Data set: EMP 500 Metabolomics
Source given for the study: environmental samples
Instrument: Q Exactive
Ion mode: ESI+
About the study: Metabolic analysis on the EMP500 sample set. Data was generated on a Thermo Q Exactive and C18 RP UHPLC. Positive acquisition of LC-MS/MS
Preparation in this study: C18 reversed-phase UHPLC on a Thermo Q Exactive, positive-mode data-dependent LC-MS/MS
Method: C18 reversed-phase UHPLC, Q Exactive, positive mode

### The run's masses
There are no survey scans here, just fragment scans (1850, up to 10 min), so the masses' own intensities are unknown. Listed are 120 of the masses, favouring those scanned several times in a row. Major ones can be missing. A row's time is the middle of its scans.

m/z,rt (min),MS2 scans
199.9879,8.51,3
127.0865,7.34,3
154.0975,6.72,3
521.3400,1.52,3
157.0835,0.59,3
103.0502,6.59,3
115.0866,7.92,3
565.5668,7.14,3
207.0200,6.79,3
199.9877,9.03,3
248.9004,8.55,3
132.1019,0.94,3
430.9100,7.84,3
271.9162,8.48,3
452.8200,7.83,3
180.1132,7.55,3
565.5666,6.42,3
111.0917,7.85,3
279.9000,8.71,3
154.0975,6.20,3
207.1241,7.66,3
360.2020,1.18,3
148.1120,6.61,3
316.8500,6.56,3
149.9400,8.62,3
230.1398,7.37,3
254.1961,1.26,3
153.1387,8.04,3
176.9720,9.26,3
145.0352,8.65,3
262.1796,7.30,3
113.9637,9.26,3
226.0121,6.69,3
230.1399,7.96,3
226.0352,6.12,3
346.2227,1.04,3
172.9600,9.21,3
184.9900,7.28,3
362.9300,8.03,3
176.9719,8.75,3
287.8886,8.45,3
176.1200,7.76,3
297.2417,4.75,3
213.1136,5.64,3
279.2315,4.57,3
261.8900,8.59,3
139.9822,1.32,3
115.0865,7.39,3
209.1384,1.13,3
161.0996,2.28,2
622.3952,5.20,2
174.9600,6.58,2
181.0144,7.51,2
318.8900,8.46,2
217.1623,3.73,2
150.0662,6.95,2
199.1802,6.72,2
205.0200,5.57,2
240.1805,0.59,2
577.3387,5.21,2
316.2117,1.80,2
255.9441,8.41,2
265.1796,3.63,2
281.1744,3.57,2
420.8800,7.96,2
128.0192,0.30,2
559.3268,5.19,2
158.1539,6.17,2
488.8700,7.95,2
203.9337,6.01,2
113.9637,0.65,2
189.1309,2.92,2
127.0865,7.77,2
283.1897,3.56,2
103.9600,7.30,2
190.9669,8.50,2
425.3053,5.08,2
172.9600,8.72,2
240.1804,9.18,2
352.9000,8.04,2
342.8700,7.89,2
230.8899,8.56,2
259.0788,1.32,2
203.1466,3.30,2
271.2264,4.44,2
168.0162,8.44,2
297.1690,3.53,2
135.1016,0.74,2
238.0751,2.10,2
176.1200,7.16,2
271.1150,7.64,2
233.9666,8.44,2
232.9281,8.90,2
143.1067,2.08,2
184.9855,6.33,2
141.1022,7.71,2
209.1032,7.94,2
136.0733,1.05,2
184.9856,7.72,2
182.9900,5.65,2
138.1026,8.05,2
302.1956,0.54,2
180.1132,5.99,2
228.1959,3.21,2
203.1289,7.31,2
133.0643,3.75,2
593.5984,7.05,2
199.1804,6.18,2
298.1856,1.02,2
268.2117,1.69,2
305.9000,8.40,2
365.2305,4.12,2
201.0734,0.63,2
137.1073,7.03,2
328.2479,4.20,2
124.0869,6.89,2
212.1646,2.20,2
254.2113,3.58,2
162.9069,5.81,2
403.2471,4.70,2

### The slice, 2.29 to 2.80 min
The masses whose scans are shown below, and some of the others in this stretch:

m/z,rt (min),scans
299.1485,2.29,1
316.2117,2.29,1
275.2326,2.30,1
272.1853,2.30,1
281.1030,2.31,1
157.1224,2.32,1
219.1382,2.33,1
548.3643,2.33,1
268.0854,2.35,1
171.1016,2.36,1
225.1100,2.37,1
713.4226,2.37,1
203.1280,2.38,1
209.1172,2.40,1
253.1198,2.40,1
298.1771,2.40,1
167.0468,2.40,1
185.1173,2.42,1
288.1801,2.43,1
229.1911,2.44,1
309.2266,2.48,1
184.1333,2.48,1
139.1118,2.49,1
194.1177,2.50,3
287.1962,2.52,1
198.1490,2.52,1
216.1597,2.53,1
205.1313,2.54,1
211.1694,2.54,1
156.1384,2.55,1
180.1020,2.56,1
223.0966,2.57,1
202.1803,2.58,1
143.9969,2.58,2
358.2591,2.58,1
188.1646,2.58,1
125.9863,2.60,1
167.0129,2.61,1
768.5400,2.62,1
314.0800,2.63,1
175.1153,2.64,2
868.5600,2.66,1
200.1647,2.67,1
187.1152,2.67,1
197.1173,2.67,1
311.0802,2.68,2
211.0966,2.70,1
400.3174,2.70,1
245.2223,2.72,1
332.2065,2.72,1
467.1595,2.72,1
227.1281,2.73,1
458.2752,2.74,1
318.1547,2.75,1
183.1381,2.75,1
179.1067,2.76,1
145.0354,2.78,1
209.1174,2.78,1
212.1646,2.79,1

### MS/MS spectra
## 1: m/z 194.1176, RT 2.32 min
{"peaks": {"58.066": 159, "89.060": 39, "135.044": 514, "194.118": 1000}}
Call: C11H16NO2+; most likely C11H16NO2 as [M]+. No structure assigned. (p = 0.87).
Fragment ions:
  194.118 precursor
  135.044 C8H7O2+ loss of C3H9N
  58.066 C3H8N+
Chance of each structure for C11H16NO2 [M]+:
  (4-carboxyphenyl)methyl-trimethylazanium, C[N+](C)(C)Cc1ccc(C(=O)O)cc1 (57%)
  (3-carboxyphenyl)methyl-trimethylazanium, C[N+](C)(C)Cc1cccc(C(=O)O)c1 (6%)
  none of these (37%)

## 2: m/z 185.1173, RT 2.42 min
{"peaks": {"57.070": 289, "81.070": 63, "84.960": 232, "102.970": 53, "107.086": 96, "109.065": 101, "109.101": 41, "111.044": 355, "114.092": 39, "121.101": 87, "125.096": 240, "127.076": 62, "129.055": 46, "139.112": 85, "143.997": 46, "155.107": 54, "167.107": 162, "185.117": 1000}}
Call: Ion formula C10H17O3+; adduct and structure open. (p = 1.00).
Fragment ions:
  185.117 precursor
  167.107 C10H15O2+ loss of H2O
  155.107 C9H15O2+ loss of CH2O
  139.112 C9H15O+ loss of CH2O2
  129.055 C6H9O3+ loss of C4H8
  127.076 C7H11O2+ loss of C3H6O
  125.096 C8H13O+ loss of C2H4O2
  121.101 C9H13+ loss of CH2O2 + H2O
  111.044 C6H7O2+ loss of C4H10O
  109.101 C8H13+ loss of C2H4O3
  109.065 C7H9O+ loss of C3H8O2
  107.086 C8H11+ loss of C2H6O3
  81.070 C6H9+
  57.070 C4H9+

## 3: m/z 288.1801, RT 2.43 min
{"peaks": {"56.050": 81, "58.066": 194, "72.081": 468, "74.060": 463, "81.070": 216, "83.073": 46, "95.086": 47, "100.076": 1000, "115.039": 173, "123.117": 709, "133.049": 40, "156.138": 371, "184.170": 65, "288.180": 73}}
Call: [M+H]+ of C14H25NO5, probably COC(=O)CCC(=O)OC1CC(C)(C)N(O)C(C)(C)C1. (p = 0.73).
Fragment ions:
  288.180 precursor
  184.170 C11H22NO+
  156.138 C9H18NO+ (*C1CC(C)(C)N(O)C(C)(C)C1)
  133.049 C5H9O4+ (*OC(=O)CCC(=O)OC)
  123.117 C9H15+
  115.039 C5H7O3+ (*C(=O)CCC(=O)OC)
  100.076 C5H10NO+
  95.086 C7H11+
  81.070 C6H9+
  74.060 C3H8NO+
  72.081 C4H10N+
  58.066 C3H8N+
  56.050 C3H6N+
Chance of each structure for C14H25NO5 [M+H]+:
  COC(=O)CCC(=O)OC1CC(C)(C)N(O)C(C)(C)C1 (73%)
  none of these (27%)

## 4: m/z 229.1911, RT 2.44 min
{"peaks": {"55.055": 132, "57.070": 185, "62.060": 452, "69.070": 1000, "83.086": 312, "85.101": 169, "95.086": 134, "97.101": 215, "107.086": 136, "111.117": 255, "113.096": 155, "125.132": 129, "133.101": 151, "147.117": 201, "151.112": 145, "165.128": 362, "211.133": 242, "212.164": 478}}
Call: Best ion formula, uncertain: C12H25N2O2+. (p = 0.72).
Fragment ions:
  212.164 C12H22NO2+ loss of NH3
  165.128 C11H17O+
  151.112 C10H15O+
  147.117 C11H15+
  133.101 C10H13+
  125.132 C9H17+
  113.096 C7H13O+
  111.117 C8H15+
  107.086 C8H11+
  97.101 C7H13+
  95.086 C7H11+
  85.101 C6H13+
  83.086 C6H11+
  69.070 C5H9+
  62.060 C2H8NO+
  57.070 C4H9+
  55.055 C4H7+

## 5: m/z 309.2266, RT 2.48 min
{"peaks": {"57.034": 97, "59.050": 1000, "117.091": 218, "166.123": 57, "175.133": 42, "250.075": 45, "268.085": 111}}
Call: C15H33O6+; most likely C15H32O6 as [M+H]+. No structure assigned. (p = 0.97). Likely class: Organooxygen compounds.
Fragment ions:
  175.133 C9H19O3+
  117.091 C6H13O2+
  59.050 C3H7O+
  57.034 C3H5O+
Chance of each structure for C15H32O6 [M+H]+:
  PPG (5), CC(O)COC(C)COC(C)COC(C)COC(C)CO (28%)
  CC(O)COCC(C)OC(C)COCC(C)OC(C)CO (8%)
  CC(O)COC(C)COCC(C)OCC(C)OCC(C)O (4%)
  OCCCOCCCOCCCOCCCOCCCO (3%)
  none of these (57%)

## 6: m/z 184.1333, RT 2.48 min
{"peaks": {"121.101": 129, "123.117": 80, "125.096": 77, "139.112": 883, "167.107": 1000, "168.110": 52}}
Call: Ion formula C10H18NO2+; adduct and structure open. (p = 1.00).
Fragment ions:
  167.107 C10H15O2+ loss of NH3
  139.112 C9H15O+ loss of CH3NO
  125.096 C8H13O+ loss of C2H5NO
  123.117 C9H15+ loss of CH3NO2
  121.101 C9H13+ loss of CH5NO2

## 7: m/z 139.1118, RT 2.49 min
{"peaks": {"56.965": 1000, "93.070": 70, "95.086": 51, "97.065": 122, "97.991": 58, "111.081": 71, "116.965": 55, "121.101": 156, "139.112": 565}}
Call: Ion formula C9H15O+; adduct and structure open. Much of the strong signal is not assigned to this ion.

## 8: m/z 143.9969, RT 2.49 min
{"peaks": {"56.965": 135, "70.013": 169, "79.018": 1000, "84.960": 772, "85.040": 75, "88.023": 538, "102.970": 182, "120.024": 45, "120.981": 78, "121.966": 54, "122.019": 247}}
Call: Fragments with one fitting formula: 79.018 C5H3O+.

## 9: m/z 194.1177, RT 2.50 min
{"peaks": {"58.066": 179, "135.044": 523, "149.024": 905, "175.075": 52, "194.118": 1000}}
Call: Ion formula C11H16NO2+; adduct and structure open. A better scan would help confirm this.

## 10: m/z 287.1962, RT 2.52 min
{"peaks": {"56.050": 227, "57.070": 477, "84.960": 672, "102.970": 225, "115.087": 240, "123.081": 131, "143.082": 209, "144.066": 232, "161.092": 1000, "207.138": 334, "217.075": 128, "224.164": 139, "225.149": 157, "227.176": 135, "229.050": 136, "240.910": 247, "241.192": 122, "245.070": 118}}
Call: Best ion formula, uncertain: C14H27N2O4+. (p = 0.84).
Fragment ions:
  241.192 C13H25N2O2+ loss of CH2O2
  227.176 C12H23N2O2+ loss of C2H4O2
  225.149 C13H21O3+ loss of CH6N2O
  224.164 C13H22NO2+ loss of CH5NO2
  207.138 C13H19O2+
  161.092 C6H13N2O3+
  144.066 C6H10NO3+
  143.082 C6H11N2O2+
  123.081 C8H11O+
  115.087 C5H11N2O+
  57.070 C4H9+
  56.050 C3H6N+

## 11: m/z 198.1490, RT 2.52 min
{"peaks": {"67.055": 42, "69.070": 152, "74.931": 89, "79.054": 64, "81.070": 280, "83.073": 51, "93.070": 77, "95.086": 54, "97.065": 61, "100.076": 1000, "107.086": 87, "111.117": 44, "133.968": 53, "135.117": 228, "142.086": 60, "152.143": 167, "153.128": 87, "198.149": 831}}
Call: Ion formula C11H20NO2+; adduct and structure open. (p = 0.95).
Fragment ions:
  198.149 precursor
  153.128 C10H17O+ loss of CH3NO
  152.143 C10H18N+ loss of CH2O2
  142.086 C7H12NO2+ loss of C4H8
  135.117 C10H15+ loss of CH5NO2
  111.117 C8H15+ loss of C3H5NO2
  107.086 C8H11+ loss of C3H9NO2
  100.076 C5H10NO+ loss of C6H10O
  97.065 C6H9O+
  95.086 C7H11+
  93.070 C7H9+
  81.070 C6H9+
  79.054 C6H7+
  69.070 C5H9+
  67.055 C5H7+

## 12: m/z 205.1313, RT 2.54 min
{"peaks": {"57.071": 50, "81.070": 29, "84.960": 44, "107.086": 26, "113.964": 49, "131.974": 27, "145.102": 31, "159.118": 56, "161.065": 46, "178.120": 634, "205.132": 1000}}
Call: Ion formula C10H18N2NaO+; adduct and structure open. A better scan would help confirm this. (p = 0.93).
Fragment ions:
  205.132 precursor
  178.120 C9H17NNaO+ loss of HCN
  107.086 C8H11+ loss of C2H7N2NaO
  81.070 C6H9+
  57.071 C4H9+

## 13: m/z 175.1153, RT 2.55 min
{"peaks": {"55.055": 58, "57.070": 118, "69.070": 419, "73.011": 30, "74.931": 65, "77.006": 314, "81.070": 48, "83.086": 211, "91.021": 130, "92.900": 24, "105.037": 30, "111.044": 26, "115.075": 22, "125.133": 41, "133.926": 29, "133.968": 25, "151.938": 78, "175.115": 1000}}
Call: C9H19OS+; most likely C9H18OS as [M+H]+. No structure assigned. (p = 0.77).
Fragment ions:
  175.115 precursor
  125.133 C9H17+ loss of H2OS
  105.037 C4H9OS+ loss of C5H10
  91.021 C3H7OS+ loss of C6H12
  83.086 C6H11+ loss of C3H8OS
  81.070 C6H9+
  77.006 C2H5OS+ loss of C7H14
  73.011 C3H5S+
  69.070 C5H9+
  57.070 C4H9+
  55.055 C4H7+

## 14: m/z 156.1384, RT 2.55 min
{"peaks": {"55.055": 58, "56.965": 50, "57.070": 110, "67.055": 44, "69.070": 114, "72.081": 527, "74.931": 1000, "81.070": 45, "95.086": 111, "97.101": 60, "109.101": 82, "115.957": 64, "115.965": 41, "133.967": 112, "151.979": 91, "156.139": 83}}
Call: Ion formula C9H18NO+; adduct and structure open. Much of the strong signal is not assigned to this ion.

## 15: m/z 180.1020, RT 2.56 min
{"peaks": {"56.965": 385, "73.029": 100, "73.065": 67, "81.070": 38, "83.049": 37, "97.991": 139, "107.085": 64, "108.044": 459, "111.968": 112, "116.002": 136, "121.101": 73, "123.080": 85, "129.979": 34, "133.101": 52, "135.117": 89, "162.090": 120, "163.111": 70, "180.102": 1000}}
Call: Ion formula C10H14NO2+; adduct and structure open.

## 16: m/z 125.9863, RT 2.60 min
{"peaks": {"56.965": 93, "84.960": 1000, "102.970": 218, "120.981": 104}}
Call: Probably not a sample metabolite as such: calcium adduct ion, CaC3H4NO2+. (p = 0.65)

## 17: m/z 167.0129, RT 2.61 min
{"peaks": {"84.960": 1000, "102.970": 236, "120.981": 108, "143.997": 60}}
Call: Likely inorganic or metal-containing ion. (p = 0.80)

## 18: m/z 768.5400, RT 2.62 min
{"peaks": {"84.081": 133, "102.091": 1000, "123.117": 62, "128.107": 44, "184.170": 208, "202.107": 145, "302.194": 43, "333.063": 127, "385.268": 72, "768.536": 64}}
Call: Fragments with one fitting formula: 123.117 C9H15+, 84.081 C5H10N+.

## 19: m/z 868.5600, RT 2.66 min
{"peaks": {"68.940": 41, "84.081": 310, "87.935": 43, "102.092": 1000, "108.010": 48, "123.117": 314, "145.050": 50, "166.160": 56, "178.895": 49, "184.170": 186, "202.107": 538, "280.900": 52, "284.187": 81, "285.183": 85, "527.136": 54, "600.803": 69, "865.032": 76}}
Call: Fragments with one fitting formula: 166.160 C11H20N+, 123.117 C9H15+, 102.092 C5H12NO+, 84.081 C5H10N+.

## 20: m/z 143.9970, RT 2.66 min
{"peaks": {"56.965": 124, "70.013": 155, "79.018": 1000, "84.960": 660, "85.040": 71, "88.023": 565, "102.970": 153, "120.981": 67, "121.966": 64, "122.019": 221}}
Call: Fragments with one fitting formula: 79.018 C5H3O+.

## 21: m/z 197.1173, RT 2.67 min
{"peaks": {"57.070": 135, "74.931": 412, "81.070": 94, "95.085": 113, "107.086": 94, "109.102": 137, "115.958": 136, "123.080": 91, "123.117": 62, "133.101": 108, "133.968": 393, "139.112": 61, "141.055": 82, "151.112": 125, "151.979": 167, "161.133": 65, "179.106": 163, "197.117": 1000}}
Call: Ion formula C11H17O3+; adduct and structure open. (p = 0.99).
Fragment ions:
  197.117 precursor
  179.106 C11H15O2+ loss of H2O
  151.112 C10H15O+ loss of CH2O2
  141.055 C7H9O3+ loss of C4H8
  139.112 C9H15O+ loss of C2H2O2
  133.101 C10H13+ loss of CH2O2 + H2O
  123.117 C9H15+ loss of C2H2O3
  123.080 C8H11O+ loss of C3H6O2
  109.102 C8H13+ loss of C3H4O3
  107.086 C8H11+ loss of C3H6O3
  95.085 C7H11+
  81.070 C6H9+
  57.070 C4H9+

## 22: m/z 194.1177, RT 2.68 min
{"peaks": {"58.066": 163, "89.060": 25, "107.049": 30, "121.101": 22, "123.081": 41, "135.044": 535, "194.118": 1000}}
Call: C11H16NO2+; most likely C11H16NO2 as [M]+. No structure assigned. (p = 0.86).
Fragment ions:
  194.118 precursor
  135.044 C8H7O2+ loss of C3H9N
  123.081 C8H11O+ loss of C3H5NO
  121.101 C9H13+ loss of C2H3NO2
  107.049 C7H7O+ loss of C4H9NO
  58.066 C3H8N+
Chance of each structure for C11H16NO2 [M]+:
  (4-carboxyphenyl)methyl-trimethylazanium, C[N+](C)(C)Cc1ccc(C(=O)O)cc1 (57%)
  (3-carboxyphenyl)methyl-trimethylazanium, C[N+](C)(C)Cc1cccc(C(=O)O)c1 (6%)
  none of these (37%)

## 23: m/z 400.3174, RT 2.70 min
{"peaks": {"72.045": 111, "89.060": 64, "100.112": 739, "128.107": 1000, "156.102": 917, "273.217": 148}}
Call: C21H42N3O4+; most likely C21H41N3O4 as [M+H]+. No structure assigned. (p = 0.80).
Fragment ions:
  273.217 C14H29N2O3+
  156.102 C8H14NO2+
  128.107 C7H14NO+
  100.112 C6H14N+
  72.045 C3H6NO+

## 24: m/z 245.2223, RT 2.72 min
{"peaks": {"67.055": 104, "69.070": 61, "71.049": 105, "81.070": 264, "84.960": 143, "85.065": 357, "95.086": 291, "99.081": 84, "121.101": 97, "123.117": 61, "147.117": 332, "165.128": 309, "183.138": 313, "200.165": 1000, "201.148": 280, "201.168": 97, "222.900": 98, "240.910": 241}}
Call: Best ion formula, uncertain: C13H29N2O2+. Another ion of the same compound would help confirm this. (p = 0.81).
Fragment ions:
  200.165 C11H22NO2+ loss of C2H7N
  123.117 C9H15+
  121.101 C9H13+
  99.081 C6H11O+
  95.086 C7H11+
  85.065 C5H9O+
  81.070 C6H9+
  71.049 C4H7O+
  69.070 C5H9+
  67.055 C5H7+

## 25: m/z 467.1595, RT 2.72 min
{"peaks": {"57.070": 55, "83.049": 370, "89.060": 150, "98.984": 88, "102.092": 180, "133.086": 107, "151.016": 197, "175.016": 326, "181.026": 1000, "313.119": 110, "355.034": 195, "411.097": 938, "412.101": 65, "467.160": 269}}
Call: Best ion formula, uncertain: C19H33O9P2+. (p = 0.51).
Fragment ions:
  467.160 precursor
  411.097 C15H25O9P2+ loss of C4H8
  355.034 C11H17O9P2+
  313.119 C15H22O5P+
  181.026 C5H10O5P+
  175.016 C6H8O4P+
  151.016 C4H8O4P+
  133.086 C6H13O3+
  98.984 H4O4P+
  89.060 C4H9O2+
  83.049 C5H7O+
  57.070 C4H9+

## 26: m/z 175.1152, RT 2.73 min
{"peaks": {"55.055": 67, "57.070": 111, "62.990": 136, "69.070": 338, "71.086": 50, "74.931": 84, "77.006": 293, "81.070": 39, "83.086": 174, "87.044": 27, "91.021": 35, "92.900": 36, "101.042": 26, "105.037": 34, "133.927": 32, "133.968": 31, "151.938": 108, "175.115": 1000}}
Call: C9H19OS+; most likely C9H18OS as [M+H]+. No structure assigned. (p = 0.76).
Fragment ions:
  175.115 precursor
  105.037 C4H9OS+ loss of C5H10
  101.042 C5H9S+ loss of C4H10O
  91.021 C3H7OS+ loss of C6H12
  83.086 C6H11+ loss of C3H8OS
  81.070 C6H9+
  77.006 C2H5OS+ loss of C7H14
  71.086 C5H11+
  69.070 C5H9+
  62.990 CH3OS+
  57.070 C4H9+
  55.055 C4H7+

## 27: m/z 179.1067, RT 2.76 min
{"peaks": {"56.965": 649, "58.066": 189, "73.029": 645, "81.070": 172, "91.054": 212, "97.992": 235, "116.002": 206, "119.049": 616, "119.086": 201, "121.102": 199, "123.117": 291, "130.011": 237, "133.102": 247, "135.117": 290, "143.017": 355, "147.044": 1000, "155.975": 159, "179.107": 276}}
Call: Ion formula C11H15O2+; adduct and structure open.

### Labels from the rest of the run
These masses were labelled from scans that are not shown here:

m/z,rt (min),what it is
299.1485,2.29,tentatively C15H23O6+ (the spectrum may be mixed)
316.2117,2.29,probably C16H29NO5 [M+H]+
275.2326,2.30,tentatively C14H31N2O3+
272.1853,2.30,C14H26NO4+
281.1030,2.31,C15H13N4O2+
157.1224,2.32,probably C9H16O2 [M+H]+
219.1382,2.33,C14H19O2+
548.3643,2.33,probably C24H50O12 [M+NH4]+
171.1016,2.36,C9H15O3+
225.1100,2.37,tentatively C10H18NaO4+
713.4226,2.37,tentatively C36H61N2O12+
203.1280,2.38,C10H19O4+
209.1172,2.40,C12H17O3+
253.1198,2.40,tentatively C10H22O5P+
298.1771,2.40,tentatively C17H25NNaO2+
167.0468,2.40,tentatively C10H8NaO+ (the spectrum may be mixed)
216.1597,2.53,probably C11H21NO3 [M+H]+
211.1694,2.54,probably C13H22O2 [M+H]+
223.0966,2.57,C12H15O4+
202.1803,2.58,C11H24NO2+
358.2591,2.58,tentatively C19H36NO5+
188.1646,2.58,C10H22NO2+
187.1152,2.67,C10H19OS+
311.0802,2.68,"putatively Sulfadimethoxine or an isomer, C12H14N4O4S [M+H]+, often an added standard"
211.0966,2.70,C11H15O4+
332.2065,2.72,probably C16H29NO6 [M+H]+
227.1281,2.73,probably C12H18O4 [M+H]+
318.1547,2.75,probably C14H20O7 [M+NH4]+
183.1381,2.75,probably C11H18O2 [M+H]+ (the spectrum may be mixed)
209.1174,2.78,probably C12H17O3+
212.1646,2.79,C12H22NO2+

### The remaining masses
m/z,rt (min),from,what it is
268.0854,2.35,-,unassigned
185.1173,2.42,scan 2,C10H17O3+
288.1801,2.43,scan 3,"likely COC(=O)CCC(=O)OC1CC(C)(C)N(O)C(C)(C)C1, C14H25NO5 [M+H]+, usually a lab contaminant"
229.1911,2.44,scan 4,tentatively C12H25N2O2+
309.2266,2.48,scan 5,probably C15H32O6 [M+H]+
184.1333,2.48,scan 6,C10H18NO2+
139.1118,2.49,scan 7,probably C9H15O+ (the spectrum may be mixed)
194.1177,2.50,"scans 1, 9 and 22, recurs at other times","probably C11H16NO2 [M]+ (perhaps background, or a peak's tail)"
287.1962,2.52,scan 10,tentatively C14H27N2O4+
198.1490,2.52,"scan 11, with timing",probably [M+H-H2O]+ of the molecule that gives 216.1597 (C11H21NO3)
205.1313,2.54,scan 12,probably C10H18N2NaO+
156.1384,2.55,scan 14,probably C9H18NO+ (the spectrum may be mixed)
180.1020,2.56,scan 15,probably C10H14NO2+
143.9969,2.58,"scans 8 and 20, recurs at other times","unassigned (perhaps background, or a peak's tail)"
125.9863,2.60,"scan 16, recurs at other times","probably a calcium adduct ion (perhaps background, or a peak's tail)"
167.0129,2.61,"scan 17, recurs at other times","probably an inorganic or metal-containing ion (perhaps background, or a peak's tail)"
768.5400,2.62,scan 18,unassigned
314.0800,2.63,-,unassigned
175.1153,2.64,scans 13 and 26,probably C9H18OS [M+H]+
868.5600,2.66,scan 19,unassigned
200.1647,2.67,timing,probably [M+NH4]+ of the molecule that gives 183.1381 (C11H18O2)
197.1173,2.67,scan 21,C11H17O3+
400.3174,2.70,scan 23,probably C21H41N3O4 [M+H]+
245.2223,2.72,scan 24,tentatively C13H29N2O2+
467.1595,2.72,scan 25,tentatively C19H33O9P2+
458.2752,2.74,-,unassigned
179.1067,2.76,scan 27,probably C11H15O2+
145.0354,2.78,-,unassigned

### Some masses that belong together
- At 2.53 min, 2 masses probably come from one molecule, C11H21NO3: 216.1597 [M+H]+ and 198.1490 [M+H-H2O]+.
- At 2.75 min, 2 masses probably come from one molecule, C11H18O2: 183.1381 [M+H]+ and 200.1647 [M+NH4]+.